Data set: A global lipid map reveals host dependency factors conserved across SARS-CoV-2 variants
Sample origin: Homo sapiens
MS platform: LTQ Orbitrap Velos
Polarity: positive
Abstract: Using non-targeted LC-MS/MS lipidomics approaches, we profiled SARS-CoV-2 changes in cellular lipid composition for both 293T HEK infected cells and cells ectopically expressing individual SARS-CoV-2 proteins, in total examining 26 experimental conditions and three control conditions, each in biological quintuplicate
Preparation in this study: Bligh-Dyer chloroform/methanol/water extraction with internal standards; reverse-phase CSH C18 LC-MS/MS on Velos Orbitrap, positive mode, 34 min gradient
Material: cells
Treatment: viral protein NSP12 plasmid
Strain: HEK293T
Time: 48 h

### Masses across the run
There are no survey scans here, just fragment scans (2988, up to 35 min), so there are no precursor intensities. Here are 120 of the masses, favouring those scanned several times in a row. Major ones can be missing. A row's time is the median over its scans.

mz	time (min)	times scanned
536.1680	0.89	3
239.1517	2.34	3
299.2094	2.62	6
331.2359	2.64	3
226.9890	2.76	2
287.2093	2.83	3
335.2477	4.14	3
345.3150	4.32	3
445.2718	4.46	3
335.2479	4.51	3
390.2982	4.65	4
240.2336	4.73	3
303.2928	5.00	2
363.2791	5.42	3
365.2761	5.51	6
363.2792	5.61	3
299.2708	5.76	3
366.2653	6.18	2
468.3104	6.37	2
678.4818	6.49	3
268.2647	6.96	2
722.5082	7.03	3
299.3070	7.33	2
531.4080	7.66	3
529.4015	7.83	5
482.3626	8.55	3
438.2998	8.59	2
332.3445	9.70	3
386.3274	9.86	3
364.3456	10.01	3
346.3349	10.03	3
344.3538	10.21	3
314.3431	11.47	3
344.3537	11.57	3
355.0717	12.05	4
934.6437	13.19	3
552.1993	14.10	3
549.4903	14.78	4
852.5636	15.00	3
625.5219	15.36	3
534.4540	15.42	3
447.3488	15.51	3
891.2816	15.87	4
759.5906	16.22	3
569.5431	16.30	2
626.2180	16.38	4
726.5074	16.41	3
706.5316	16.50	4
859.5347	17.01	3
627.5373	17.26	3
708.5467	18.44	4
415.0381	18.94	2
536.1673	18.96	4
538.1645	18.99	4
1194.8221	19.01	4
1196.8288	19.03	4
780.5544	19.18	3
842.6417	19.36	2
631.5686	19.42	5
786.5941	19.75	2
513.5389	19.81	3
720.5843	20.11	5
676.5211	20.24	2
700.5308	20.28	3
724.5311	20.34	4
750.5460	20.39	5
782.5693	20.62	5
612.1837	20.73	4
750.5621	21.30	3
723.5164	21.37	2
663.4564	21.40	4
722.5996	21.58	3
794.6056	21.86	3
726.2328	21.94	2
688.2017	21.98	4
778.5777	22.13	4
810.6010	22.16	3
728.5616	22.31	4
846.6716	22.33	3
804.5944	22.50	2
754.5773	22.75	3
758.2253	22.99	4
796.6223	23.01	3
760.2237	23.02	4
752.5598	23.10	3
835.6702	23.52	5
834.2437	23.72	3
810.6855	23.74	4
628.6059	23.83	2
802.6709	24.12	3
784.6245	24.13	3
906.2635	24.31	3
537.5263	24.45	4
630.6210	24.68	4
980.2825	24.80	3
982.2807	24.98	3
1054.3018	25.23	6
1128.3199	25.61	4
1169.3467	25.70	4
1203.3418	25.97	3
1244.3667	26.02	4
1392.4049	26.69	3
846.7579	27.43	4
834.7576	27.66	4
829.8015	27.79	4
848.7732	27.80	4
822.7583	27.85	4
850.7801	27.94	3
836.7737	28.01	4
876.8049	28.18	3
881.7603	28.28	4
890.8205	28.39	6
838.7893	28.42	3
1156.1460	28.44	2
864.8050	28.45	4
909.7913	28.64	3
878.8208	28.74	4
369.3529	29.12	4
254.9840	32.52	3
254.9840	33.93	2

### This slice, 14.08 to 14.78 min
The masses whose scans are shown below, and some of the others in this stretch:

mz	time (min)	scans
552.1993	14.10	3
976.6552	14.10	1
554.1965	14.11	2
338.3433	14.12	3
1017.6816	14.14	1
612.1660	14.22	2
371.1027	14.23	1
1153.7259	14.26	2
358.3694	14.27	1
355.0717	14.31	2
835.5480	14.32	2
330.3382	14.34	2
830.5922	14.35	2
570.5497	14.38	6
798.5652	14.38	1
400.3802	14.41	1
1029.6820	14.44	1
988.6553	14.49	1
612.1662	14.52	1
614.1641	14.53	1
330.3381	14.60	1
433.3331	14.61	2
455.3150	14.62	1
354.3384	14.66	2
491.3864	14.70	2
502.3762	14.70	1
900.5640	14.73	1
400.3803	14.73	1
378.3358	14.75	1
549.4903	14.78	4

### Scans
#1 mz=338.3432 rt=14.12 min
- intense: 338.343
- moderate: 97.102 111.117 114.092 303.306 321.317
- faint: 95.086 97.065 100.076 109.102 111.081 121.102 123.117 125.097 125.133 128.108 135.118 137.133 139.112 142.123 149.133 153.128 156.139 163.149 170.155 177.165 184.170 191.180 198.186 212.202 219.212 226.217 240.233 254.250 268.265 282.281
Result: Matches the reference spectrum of FA 22:1 amide: C22H43NO, ion [M+H]+.
Annotated peaks: 338.343 = C22H44NO+ precursor | 321.317 = C22H41O+ loss of NH3 | 303.306 = C22H39+ loss of H2O + NH3 | 282.281 = C18H36NO+ loss of C4H8 | 268.265 = C17H34NO+ loss of C5H10 | 254.250 = C16H32NO+ loss of C6H12 | 240.233 = C15H30NO+ loss of C7H14 | 226.217 = C14H28NO+ loss of C8H16 | 212.202 = C13H26NO+ loss of C9H18 | 198.186 = C12H24NO+ loss of C10H20 | 184.170 = C11H22NO+ loss of C11H22 | 177.165 = C13H21+ | 170.155 = C10H20NO+ loss of C12H24 | 163.149 = C12H19+ | 156.139 = C9H18NO+ loss of C13H26 | 153.128 = C10H17O+ loss of C12H27N | 149.133 = C11H17+ | 142.123 = C8H16NO+ loss of C14H28 | 139.112 = C9H15O+ loss of C13H29N | 137.133 = C10H17+ | 135.118 = C10H15+ | 128.108 = C7H14NO+ | 125.133 = C9H17+ | 123.117 = C9H15+ | 121.102 = C9H13+ | 114.092 = C6H12NO+ | 111.117 = C8H15+ | 109.102 = C8H13+ | 97.102 = C7H13+

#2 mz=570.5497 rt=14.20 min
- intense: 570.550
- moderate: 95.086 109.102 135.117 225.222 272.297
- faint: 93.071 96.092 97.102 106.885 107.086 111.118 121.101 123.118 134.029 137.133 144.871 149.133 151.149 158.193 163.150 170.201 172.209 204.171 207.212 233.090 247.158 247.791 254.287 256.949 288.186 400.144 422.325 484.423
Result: Low-mass fragments fit 151.149 C11H19+, 149.133 C11H17+, 137.133 C10H17+, 135.117 C10H15+, 123.118 C9H15+, 121.101 C9H13+, 111.118 C8H15+, 109.102 C8H13+, 107.086 C8H11+, 97.102 C7H13+, 95.086 C7H11+, 93.071 C7H9+.

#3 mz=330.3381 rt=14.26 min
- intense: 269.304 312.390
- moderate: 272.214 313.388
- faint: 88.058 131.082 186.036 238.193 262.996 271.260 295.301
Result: Tentative composition C20H44NO2+. Some main peaks are unassigned, so the spectrum may be mixed.

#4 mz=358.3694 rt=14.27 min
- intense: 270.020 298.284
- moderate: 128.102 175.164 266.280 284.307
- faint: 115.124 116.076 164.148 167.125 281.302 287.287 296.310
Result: Ion formula C22H48NO2+; adduct and structure open. Some main peaks are unassigned, so the spectrum may be mixed.

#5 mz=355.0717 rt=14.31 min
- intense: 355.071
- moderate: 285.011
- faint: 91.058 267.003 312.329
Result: Likely siloxane background ion.

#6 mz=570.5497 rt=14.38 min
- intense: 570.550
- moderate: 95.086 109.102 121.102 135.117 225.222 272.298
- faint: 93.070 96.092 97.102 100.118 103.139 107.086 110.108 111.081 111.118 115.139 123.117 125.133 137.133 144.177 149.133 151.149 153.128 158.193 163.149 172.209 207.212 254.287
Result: Low-mass fragments fit 163.149 C12H19+, 153.128 C10H17O+, 151.149 C11H19+, 149.133 C11H17+, 137.133 C10H17+, 135.117 C10H15+, 125.133 C9H17+, 123.117 C9H15+, 121.102 C9H13+, 111.118 C8H15+, 109.102 C8H13+, 107.086 C8H11+, 97.102 C7H13+, 95.086 C7H11+, 93.070 C7H9+.

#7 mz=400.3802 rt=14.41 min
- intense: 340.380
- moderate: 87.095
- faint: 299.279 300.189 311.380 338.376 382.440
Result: Ion formula C24H50NO3+; adduct and structure open.

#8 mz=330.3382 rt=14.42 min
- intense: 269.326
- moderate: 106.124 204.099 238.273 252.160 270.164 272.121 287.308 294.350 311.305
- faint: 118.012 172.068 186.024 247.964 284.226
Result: Tentative composition C20H44NO2+. Some main peaks are unassigned, so the spectrum may be mixed.

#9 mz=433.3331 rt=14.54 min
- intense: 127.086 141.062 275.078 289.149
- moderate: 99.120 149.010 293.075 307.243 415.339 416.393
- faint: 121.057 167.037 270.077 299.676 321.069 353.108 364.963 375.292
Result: Tentative composition C27H45O4+. A better scan would help confirm this. Some main peaks are unassigned, so the spectrum may be mixed.

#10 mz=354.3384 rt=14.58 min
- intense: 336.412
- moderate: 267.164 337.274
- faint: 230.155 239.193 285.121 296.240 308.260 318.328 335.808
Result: Tentative composition C22H44NO2+. A better scan would help confirm this. Some main peaks are unassigned, so the spectrum may be mixed.

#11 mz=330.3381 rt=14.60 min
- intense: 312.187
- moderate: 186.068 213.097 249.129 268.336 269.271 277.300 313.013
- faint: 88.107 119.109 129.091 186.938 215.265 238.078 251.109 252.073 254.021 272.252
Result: Tentative composition C20H44NO2+. Some main peaks are unassigned, so the spectrum may be mixed.

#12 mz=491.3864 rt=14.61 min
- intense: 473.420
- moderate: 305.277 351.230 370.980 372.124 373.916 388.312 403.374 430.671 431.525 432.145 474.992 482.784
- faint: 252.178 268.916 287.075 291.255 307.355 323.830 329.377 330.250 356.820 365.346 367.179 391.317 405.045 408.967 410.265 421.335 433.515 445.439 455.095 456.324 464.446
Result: Ion formula C29H51N2O4+; adduct and structure open. A better scan would help confirm this. Some main peaks are unassigned, so the spectrum may be mixed.

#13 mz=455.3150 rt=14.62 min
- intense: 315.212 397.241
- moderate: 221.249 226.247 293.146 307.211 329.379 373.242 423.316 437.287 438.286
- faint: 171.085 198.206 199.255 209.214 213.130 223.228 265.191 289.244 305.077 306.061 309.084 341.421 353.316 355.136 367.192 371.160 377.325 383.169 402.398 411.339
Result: Tentative composition C27H44NaO4+. Another ion of the same compound would help confirm this. Some main peaks are unassigned, so the spectrum may be mixed.

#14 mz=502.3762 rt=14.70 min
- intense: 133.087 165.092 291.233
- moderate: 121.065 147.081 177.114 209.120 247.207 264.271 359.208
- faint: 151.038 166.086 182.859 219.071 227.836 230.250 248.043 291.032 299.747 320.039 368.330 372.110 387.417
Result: [M+NH4]+ of C27H48O7; a weak lead is CCCCCCCCCc1ccc(OCCOCCOCCOCCOCCOCCO)cc1 or something close to it. Class: Benzene and substituted derivatives.
Annotated peaks: 359.208 = C18H31O7+ loss of C9H21N | 264.271 = C18H34N+ | 247.207 = C17H27O+ | 230.250 = C14H32NO+ | 165.092 = C10H13O2+ | 147.081 = C10H11O+ | 121.065 = C8H9O+
Ranked candidates for C27H48O7 [M+NH4]+: CCCCCCCCCc1ccc(OCCOCCOCCOCCOCCOCCO)cc1, p=0.37 | CCCCCCC(C)(C)c1ccc(OCCOCCOCCOCCOCCOCCO)cc1, p=0.29 | CCC(C)CCC(CC)c1ccc(OCCOCCOCCOCCOCCOCCO)cc1, p=0.04 | not listed, p=0.30

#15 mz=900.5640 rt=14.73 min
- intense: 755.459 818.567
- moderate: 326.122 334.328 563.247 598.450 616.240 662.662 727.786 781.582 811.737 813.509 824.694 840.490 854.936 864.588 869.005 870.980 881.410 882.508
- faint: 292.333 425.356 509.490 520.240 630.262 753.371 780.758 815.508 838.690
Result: Tentative composition C47H83NO13P+.

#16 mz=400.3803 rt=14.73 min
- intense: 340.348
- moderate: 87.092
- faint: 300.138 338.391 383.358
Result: Ion formula C24H50NO3+; adduct and structure open. Some main peaks are unassigned, so the spectrum may be mixed.

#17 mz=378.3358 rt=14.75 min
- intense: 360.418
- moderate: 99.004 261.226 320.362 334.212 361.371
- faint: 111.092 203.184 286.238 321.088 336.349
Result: Tentative composition C22H45NNaO2+. Another ion of the same compound would help confirm this. Some main peaks are unassigned, so the spectrum may be mixed.

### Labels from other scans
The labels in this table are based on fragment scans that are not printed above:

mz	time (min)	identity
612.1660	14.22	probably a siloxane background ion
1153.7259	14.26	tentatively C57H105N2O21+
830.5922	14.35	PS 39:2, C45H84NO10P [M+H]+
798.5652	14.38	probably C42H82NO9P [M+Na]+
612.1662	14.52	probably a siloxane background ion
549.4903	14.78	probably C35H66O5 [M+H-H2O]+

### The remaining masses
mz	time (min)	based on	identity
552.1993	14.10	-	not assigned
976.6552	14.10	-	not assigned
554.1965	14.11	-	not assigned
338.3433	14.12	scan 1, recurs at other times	putatively FA 22:1 amide, C22H43NO [M+H]+, usually a lab contaminant (perhaps background, or a peak's tail)
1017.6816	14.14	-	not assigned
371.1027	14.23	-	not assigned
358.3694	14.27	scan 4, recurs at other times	probably C22H48NO2+ (the spectrum may be mixed) (perhaps background, or a peak's tail)
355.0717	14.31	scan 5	probably a siloxane background ion
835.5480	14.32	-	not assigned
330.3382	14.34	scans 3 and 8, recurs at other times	tentatively C20H44NO2+ (the spectrum may be mixed) (perhaps background, or a peak's tail)
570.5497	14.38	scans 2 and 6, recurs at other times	not assigned (perhaps background, or a peak's tail)
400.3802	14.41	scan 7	probably C24H50NO3+
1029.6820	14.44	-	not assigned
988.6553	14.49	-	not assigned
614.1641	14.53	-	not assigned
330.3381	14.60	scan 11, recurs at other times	tentatively C20H44NO2+ (the spectrum may be mixed) (perhaps background, or a peak's tail)
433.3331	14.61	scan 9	tentatively C27H45O4+ (the spectrum may be mixed)
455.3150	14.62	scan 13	tentatively C27H44NaO4+ (the spectrum may be mixed)
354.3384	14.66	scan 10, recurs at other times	tentatively C22H44NO2+ (the spectrum may be mixed) (perhaps background, or a peak's tail)
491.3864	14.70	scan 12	probably C29H51N2O4+ (the spectrum may be mixed)
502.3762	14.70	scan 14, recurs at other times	tentatively CCCCCCCCCc1ccc(OCCOCCOCCOCCOCCOCCO)cc1 or an isomer, C27H48O7 [M+NH4]+, usually a lab contaminant (perhaps background, or a peak's tail)
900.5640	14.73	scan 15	tentatively C47H83NO13P+
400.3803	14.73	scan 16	probably C24H50NO3+ (the spectrum may be mixed)
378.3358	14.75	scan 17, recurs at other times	tentatively C22H45NNaO2+ (the spectrum may be mixed) (perhaps background, or a peak's tail)